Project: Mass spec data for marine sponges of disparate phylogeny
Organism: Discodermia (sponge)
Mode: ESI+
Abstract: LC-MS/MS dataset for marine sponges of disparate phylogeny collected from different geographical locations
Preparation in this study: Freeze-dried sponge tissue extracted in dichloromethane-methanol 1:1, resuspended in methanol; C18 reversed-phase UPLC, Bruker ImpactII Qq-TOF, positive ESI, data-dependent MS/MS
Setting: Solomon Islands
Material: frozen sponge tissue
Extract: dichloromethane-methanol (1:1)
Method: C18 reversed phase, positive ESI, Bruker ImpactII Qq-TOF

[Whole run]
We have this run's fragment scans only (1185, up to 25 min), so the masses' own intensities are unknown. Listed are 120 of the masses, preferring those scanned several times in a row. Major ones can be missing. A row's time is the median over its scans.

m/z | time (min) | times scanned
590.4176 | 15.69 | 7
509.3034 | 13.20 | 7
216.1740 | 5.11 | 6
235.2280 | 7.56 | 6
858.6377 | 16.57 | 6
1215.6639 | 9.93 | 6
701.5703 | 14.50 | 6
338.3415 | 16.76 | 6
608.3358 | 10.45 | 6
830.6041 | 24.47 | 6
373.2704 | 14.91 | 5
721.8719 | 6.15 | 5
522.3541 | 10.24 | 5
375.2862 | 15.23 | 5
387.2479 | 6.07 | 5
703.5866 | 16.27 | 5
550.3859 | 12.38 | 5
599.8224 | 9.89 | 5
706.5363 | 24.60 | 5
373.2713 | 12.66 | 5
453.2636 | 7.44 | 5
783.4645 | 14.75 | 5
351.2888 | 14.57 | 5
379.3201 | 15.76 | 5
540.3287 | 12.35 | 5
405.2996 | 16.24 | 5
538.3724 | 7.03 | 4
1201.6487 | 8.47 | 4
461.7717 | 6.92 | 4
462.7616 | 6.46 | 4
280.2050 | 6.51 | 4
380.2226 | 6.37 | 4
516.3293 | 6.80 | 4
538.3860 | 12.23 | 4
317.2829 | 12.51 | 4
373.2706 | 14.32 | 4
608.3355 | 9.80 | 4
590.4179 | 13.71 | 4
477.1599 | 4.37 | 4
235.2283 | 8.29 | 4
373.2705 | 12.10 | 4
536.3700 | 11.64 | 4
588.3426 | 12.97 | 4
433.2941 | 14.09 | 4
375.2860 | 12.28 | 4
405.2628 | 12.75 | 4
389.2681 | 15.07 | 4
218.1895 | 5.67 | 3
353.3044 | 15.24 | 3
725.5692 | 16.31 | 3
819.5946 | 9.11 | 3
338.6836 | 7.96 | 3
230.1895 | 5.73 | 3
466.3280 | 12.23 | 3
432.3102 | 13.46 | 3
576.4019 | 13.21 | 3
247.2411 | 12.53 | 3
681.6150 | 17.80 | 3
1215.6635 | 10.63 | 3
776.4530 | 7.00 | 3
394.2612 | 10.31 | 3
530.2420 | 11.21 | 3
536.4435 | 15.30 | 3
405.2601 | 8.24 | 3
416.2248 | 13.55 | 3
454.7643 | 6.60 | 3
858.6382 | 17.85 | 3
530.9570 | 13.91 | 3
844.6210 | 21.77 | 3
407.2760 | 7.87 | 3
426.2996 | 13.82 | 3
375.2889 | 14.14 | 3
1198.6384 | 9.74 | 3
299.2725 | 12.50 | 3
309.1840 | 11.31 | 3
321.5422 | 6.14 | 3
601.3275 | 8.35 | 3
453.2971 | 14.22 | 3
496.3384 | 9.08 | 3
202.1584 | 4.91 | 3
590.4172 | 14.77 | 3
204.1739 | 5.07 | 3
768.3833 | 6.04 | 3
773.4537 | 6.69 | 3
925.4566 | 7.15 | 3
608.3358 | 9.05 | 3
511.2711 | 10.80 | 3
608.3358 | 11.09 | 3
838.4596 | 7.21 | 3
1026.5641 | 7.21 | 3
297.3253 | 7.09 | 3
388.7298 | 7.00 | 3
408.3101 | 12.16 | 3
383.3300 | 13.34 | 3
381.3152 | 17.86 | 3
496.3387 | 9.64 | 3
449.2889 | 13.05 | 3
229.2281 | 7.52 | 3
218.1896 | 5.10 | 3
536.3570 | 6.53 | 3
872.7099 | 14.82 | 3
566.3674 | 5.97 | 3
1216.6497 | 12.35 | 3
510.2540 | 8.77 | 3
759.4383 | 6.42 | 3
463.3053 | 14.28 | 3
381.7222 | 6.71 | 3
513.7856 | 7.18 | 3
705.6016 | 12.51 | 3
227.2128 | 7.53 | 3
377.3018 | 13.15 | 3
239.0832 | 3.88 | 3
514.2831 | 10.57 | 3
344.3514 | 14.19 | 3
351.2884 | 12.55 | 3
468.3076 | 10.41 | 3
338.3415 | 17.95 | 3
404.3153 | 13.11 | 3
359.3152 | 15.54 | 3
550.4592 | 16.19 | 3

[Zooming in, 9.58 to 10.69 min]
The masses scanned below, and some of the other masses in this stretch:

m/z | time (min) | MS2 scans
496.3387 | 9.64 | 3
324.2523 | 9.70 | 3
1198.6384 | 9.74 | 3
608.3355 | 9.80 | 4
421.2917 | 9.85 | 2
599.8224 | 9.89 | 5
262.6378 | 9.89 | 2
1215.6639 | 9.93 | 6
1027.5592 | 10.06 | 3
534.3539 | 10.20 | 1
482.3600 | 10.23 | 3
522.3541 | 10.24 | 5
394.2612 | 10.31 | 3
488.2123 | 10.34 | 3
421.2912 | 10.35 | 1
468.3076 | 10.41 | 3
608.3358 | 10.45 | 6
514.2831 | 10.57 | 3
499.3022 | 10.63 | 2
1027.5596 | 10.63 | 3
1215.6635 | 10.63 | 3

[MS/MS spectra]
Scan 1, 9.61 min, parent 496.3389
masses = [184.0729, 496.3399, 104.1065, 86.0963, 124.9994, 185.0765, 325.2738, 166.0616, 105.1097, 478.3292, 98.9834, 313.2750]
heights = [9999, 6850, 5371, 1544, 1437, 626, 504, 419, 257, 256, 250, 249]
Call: Fragments: 184.0729 C5H15NO4P+, 104.1065 C5H14NO+, 86.0963 C5H12N+. Fragments are those of a lysophosphatidylcholine. Mass fits LPC 16:0, C24H50NO7P, as [M+H]+.

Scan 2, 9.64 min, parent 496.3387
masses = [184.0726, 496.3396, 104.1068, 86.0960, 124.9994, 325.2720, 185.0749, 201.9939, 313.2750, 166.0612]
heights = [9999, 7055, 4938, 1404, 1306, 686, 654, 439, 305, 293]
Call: Assigned product ions: 325.2720 C20H37O3+, 184.0726 C5H15NO4P+, 124.9994 C2H6O4P+, 104.1068 C5H14NO+, 86.0960 C5H12N+. lysophosphatidylcholine; LPC 16:0; C24H50NO7P; [M+H]+.

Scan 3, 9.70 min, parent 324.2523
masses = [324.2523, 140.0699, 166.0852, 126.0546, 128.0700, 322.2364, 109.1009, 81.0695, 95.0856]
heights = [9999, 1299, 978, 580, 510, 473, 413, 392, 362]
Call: Likely formula C19H33NO3 ([M+H]+, ion C19H34NO3+). Estimated probability 0.97. Likely class: Pyrrolidines.
Structure candidates for C19H33NO3 [M+H]+, most likely first:
- 0.15 Melophlin O, CCC(C)CCCCCCCCC(O)=C1C(=O)C(C)N(C)C1=O
- 0.12 Melophlin N, CC(C)CCCCCCCCCC(O)=C1C(=O)C(C)N(C)C1=O
- 0.09 Melophlin C, CCCCCCCC(C)CCCC(O)=C1C(=O)C(C)N(C)C1=O
- 0.06 melophlin B, CCCCCCCCC(C)CCC(O)=C1C(=O)C(C)N(C)C1=O
- 0.58 something else

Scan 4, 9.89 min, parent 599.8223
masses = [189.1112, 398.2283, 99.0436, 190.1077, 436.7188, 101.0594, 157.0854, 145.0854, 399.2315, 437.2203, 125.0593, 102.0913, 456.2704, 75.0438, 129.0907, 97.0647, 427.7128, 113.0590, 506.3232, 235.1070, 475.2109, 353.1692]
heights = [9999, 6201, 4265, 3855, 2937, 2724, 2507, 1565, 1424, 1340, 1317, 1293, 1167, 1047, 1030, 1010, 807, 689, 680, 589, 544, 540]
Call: Small ions: 157.0854 C8H13O3+, 145.0854 C7H13O3+, 125.0593 C7H9O2+, 101.0594 C5H9O2+, 99.0436 C5H7O2+.

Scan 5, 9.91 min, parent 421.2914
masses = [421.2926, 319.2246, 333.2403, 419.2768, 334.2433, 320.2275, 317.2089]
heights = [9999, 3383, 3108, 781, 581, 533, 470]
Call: Assigned product ions: 333.2403 C21H33O3+, 319.2246 C20H31O3+. Likely formula C23H42O5 ([M+Na]+, ion C23H42NaO5+). Estimated probability 0.97.

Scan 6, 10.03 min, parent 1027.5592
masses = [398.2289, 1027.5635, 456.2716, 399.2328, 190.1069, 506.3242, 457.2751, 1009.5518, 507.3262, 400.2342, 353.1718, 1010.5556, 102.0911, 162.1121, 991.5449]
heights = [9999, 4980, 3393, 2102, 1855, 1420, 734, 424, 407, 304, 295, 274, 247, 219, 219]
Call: Putatively calyculinamide (C50H83N4O16P, [M+H]+): COCC(C(O)C(O)C(=O)NCCC(C)c1nc(C=CCC2OC3(CC(O)C2C)OC(C(CC(O)C(C)C(O)C(C)C=C(C)C(C)=CC=CC(C)=CC(N)=O)OC)C(OP(=O)(O)O)C3(C)C)co1)N(C)C. Compound class: Lipids and lipid-like molecules > Prenol lipids.

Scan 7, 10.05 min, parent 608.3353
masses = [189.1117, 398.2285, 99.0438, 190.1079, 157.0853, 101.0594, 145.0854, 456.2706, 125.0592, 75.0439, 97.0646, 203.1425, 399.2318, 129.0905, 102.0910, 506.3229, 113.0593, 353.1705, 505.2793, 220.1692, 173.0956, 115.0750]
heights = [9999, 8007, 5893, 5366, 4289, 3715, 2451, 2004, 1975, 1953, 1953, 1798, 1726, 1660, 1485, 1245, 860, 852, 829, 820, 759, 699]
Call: Small ions: 157.0853 C8H13O3+, 145.0854 C7H13O3+, 125.0592 C7H9O2+, 101.0594 C5H9O2+, 99.0438 C5H7O2+.

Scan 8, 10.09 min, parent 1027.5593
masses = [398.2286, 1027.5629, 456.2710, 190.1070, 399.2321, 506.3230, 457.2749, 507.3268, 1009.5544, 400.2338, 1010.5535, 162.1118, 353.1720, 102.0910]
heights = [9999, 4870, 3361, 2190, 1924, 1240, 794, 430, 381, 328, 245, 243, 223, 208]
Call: [M+H]+, C50H83N4O16P, COCC(C(O)C(O)C(=O)NCCC(C)c1nc(C=CCC2OC3(CC(O)C2C)OC(C(CC(O)C(C)C(O)C(C)C=C(C)C(C)=CC=CC(C)=CC(N)=O)OC)C(OP(=O)(O)O)C3(C)C)co1)N(C)C, calyculinamide [level 2]. (Lipids and lipid-like molecules / Prenol lipids)

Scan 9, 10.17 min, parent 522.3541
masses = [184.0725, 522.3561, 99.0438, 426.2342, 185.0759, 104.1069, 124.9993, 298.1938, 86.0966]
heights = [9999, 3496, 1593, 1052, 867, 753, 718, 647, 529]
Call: Assigned ions: 184.0725 C5H15NO4P+, 124.9993 C2H6O4P+, 104.1069 C5H14NO+, 99.0438 C5H7O2+. lysophosphatidylcholine; LPC 18:1; C26H52NO7P; [M+H]+.

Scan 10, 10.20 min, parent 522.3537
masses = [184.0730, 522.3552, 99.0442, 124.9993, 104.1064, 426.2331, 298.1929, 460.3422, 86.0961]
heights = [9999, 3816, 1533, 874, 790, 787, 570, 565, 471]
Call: Level 3: LPC 18:1 | C26H52NO7P | [M+H]+.

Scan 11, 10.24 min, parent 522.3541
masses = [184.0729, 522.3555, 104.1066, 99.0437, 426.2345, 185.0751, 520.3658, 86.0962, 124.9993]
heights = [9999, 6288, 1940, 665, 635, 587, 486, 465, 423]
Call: [M+H]+ of LPC 18:1, C26H52NO7P (rule-based lipid annotation). Double-bond position and branching are not determined.

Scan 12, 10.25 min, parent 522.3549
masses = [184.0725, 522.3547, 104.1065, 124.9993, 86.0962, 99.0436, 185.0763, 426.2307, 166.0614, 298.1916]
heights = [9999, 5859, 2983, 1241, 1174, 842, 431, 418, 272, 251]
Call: Assigned ions: 184.0725 C5H15NO4P+, 124.9993 C2H6O4P+, 104.1065 C5H14NO+. lysophosphatidylcholine; LPC 18:1; C26H52NO7P; [M+H]+.

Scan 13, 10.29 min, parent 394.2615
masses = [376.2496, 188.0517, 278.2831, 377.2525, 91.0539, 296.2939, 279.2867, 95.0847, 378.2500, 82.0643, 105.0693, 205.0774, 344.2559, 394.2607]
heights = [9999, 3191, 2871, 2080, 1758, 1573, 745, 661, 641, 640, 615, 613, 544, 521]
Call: Likely formula C19H39NO5S ([M+H]+, ion C19H40NO5S+). Estimated probability 0.99. Likely class: Organic sulfuric acids and derivatives.

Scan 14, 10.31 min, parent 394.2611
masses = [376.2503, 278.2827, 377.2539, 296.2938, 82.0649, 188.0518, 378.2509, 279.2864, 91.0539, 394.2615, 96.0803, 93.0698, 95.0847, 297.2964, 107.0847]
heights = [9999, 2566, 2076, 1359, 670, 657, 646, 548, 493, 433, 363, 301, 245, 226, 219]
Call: Likely formula C19H39NO5S ([M+H]+, ion C19H40NO5S+). Estimated probability 0.99. Likely class: Organic sulfuric acids and derivatives.

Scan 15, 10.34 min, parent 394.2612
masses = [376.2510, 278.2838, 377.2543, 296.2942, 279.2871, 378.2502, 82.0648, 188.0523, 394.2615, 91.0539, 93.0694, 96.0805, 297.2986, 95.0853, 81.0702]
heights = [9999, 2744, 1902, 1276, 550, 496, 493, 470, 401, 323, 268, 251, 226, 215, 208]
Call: Likely formula C19H39NO5S ([M+H]+, ion C19H40NO5S+). Estimated probability 0.99. Likely class: Organic sulfuric acids and derivatives.

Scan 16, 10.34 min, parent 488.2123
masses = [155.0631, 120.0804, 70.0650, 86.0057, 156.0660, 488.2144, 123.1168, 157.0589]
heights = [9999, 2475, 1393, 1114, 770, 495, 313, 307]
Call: Best ion formula, uncertain: C26H35ClN3O2S+. Estimated probability 0.83. Likely class: Carboxylic acids and derivatives.

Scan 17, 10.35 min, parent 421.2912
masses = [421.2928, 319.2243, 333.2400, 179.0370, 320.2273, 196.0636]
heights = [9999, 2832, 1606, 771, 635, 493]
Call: Best ion formula, uncertain: C23H42NaO5+. Estimated probability 0.59.

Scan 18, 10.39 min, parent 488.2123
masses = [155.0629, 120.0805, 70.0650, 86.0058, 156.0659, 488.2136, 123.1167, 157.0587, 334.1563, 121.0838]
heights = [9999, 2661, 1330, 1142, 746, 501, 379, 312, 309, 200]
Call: Fragments: 155.0629 C7H11N2S+, 86.0058 C3H4NS+, 70.0650 C4H8N+. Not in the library, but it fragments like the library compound (C#CCCCC(=CCl)CCC(C)C(=O)N=C(C(=O)N1CCCC1c1nccs1)C(C)C) offset by +26.0157 = +C2H2. Formula C26H34ClN3O2S, [M+H]+. Reads as C2H2 more (two carbons and a double bond). Treat the relationship as a lead only.

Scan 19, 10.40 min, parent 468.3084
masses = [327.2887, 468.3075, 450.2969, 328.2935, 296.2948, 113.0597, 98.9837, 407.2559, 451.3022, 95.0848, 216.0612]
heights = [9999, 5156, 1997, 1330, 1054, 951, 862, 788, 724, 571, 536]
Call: [M+H]+ of LPE 17:0, C22H46NO7P (rule-based lipid annotation). Branching and the place of the chain on the backbone are not determined.

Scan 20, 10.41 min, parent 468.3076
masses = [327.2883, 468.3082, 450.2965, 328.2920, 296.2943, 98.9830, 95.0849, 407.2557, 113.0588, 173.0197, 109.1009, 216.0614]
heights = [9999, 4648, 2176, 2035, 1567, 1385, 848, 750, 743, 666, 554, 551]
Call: Fragment formulas: 450.2965 C22H45NO6P+, 407.2557 C20H40O6P+, 327.2883 C20H39O3+, 296.2943 C19H38NO+, 98.9830 H4O4P+, 95.0849 C7H11+. [M+H]+ of LPE 17:0, C22H46NO7P (rule-based lipid annotation).

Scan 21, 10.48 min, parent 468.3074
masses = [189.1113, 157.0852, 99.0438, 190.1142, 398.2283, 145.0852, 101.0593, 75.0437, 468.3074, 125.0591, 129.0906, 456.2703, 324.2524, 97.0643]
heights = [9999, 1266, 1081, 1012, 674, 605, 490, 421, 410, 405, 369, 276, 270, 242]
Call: Best ion formula, uncertain: C22H47NO7P+. Estimated probability 0.84. Likely class: Glycerophospholipids. This scan alone may not settle the call.

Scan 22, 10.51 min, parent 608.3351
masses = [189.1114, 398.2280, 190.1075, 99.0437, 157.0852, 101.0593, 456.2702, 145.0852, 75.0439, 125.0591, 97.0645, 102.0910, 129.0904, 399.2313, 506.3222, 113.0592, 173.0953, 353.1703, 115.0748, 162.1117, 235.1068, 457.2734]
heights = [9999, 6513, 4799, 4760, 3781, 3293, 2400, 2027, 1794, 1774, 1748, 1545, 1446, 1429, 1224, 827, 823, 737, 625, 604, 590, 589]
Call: Small ions: 157.0852 C8H13O3+, 145.0852 C7H13O3+, 101.0593 C5H9O2+, 99.0437 C5H7O2+, 75.0439 C3H7O2+.

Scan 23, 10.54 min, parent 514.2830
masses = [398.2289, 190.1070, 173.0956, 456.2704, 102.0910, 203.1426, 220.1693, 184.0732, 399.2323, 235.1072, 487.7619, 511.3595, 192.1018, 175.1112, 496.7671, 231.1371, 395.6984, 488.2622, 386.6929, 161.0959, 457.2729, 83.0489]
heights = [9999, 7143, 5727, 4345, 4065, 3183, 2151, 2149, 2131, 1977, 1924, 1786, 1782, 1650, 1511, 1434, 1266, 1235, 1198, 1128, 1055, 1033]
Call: Small ions: 102.0910 C5H12NO+, 83.0489 C5H7O+.

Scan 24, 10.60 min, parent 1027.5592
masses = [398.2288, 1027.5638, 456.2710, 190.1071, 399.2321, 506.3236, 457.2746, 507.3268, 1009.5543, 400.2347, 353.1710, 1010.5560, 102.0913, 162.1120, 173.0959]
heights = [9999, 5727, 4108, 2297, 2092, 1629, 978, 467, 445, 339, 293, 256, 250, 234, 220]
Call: Peaks explained: 398.2288 C17H37NO7P+, 190.1071 C8H16NO4+. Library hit: calyculinamide; C50H83N4O16P; [M+H]+; COCC(C(O)C(O)C(=O)NCCC(C)c1nc(C=CCC2OC3(CC(O)C2C)OC(C(CC(O)C(C)C(O)C(C)C=C(C)C(C)=CC=CC(C)=CC(N)=O)OC)C(OP(=O)(O)O)C3(C)C)co1)N(C)C. Class: Lipids and lipid-like molecules > Prenol lipids.

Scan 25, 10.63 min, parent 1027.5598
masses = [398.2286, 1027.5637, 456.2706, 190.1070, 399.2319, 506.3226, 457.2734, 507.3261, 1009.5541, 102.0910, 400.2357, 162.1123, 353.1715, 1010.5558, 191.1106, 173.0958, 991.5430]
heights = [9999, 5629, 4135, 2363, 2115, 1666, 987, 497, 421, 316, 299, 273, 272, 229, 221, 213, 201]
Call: C50H83N4O16P, seen as [M+H]+. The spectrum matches calyculinamide, COCC(C(O)C(O)C(=O)NCCC(C)c1nc(C=CCC2OC3(CC(O)C2C)OC(C(CC(O)C(C)C(O)C(C)C=C(C)C(C)=CC=CC(C)=CC(N)=O)OC)C(OP(=O)(O)O)C3(C)C)co1)N(C)C (MSI level 2). Compound class: Prenol lipids.

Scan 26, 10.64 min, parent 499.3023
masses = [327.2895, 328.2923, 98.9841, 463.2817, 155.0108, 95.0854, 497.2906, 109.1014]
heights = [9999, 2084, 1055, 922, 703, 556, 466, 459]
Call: Composition C23H48O9P+; not identified further.

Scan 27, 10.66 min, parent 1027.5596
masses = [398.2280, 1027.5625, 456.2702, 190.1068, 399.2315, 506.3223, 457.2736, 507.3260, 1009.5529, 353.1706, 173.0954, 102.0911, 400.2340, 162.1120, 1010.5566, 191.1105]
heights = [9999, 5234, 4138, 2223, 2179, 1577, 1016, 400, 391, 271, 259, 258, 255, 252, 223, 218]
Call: Neutral formula C50H83N4O16P ([M+H]+); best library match calyculinamide, SMILES COCC(C(O)C(O)C(=O)NCCC(C)c1nc(C=CCC2OC3(CC(O)C2C)OC(C(CC(O)C(C)C(O)C(C)C=C(C)C(C)=CC=CC(C)=CC(N)=O)OC)C(OP(=O)(O)O)C3(C)C)co1)N(C)C. Belongs to Prenol lipids.

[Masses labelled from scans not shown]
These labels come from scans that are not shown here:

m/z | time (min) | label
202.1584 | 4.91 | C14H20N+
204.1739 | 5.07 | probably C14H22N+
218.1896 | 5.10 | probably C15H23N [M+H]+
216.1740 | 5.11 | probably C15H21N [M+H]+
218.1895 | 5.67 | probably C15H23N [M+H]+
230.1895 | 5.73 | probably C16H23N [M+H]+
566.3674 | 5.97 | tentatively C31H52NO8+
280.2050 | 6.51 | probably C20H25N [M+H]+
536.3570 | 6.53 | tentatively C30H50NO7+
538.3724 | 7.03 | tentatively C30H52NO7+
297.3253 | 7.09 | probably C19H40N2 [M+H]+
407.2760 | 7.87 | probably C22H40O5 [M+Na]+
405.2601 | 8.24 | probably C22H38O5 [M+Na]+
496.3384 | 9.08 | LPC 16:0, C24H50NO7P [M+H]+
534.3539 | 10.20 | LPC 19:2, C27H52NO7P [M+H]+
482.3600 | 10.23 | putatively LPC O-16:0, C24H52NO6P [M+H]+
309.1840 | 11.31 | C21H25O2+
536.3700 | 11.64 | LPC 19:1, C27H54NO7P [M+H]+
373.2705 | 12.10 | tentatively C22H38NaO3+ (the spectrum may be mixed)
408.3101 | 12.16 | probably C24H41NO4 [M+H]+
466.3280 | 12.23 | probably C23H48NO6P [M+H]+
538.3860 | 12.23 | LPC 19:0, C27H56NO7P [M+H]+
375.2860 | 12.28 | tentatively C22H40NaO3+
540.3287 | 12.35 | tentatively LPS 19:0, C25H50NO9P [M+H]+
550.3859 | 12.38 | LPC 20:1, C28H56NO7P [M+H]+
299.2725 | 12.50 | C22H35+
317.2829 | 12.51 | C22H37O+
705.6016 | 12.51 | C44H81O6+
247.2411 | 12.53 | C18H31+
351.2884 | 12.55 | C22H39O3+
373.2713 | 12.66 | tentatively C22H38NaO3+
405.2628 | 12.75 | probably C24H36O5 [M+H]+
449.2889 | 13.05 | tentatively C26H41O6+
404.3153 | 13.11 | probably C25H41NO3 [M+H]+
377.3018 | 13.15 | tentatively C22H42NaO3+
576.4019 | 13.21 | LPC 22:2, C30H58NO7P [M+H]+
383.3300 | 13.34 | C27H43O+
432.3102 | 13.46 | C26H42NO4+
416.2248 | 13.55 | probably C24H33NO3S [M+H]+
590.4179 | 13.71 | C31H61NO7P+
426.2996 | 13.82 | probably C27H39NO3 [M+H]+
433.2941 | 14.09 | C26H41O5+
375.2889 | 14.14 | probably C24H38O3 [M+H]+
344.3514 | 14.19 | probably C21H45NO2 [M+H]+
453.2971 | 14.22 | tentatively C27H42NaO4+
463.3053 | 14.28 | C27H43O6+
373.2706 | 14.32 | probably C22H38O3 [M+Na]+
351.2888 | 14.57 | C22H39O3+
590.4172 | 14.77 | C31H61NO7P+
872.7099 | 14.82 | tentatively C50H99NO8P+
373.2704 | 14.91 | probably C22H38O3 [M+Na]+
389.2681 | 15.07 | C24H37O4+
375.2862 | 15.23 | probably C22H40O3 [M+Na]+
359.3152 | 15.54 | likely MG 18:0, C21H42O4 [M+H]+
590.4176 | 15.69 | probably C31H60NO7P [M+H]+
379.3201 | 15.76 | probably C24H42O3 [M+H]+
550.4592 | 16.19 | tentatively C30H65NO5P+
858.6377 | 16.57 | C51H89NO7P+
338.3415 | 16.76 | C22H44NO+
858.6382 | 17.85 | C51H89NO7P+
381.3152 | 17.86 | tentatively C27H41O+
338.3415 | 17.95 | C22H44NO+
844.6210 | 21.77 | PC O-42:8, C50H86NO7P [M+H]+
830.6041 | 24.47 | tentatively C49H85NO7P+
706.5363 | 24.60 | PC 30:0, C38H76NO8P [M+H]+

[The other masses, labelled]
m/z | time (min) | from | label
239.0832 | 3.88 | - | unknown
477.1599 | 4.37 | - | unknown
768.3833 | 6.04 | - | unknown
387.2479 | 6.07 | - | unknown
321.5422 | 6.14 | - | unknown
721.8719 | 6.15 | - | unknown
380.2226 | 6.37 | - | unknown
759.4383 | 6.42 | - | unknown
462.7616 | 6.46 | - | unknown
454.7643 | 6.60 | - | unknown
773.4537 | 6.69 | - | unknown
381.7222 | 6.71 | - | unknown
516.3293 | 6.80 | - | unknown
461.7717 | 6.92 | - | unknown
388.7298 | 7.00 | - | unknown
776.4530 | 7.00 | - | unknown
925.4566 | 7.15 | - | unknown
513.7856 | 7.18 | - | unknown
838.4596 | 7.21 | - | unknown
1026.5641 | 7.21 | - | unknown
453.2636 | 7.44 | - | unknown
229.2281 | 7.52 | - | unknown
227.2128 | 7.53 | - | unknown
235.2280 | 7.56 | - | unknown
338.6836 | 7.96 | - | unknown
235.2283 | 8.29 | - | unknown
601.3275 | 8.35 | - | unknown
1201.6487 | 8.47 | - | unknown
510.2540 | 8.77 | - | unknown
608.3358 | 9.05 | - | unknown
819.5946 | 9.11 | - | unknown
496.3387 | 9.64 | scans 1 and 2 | LPC 16:0, C24H50NO7P [M+H]+
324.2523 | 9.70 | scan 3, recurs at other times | probably C19H33NO3 [M+H]+ (perhaps background, or a peak's tail)
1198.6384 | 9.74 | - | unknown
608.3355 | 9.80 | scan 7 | unknown
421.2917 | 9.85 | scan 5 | probably C23H42O5 [M+Na]+
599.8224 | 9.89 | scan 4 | unknown
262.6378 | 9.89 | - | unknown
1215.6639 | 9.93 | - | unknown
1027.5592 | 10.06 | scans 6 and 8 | putatively calyculinamide, C50H83N4O16P [M+H]+
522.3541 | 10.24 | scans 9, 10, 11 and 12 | LPC 18:1, C26H52NO7P [M+H]+
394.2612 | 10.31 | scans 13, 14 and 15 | probably C19H39NO5S [M+H]+
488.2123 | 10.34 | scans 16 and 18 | probably C26H34ClN3O2S [M+H]+
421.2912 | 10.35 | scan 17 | tentatively C23H42NaO5+
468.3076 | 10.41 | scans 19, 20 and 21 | LPE 17:0, C22H46NO7P [M+H]+
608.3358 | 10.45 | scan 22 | unknown
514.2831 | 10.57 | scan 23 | unknown
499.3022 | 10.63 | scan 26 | probably C23H48O9P+
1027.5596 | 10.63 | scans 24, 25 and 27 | putatively calyculinamide, C50H83N4O16P [M+H]+
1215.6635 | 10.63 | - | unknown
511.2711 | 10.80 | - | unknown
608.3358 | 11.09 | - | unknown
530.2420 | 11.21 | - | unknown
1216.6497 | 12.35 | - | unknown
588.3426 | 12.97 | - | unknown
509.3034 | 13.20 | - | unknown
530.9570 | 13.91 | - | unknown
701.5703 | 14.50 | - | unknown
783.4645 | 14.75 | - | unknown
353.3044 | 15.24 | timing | probably [M+H]+ of the molecule that gives 375.2862 (C22H40O3)
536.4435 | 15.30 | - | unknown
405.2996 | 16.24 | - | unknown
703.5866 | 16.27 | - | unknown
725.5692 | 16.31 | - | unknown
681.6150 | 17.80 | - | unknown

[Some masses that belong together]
- At 15.23 min, 2 masses probably come from one molecule, C22H40O3: 375.2862 [M+Na]+ and 353.3044 [M+H]+.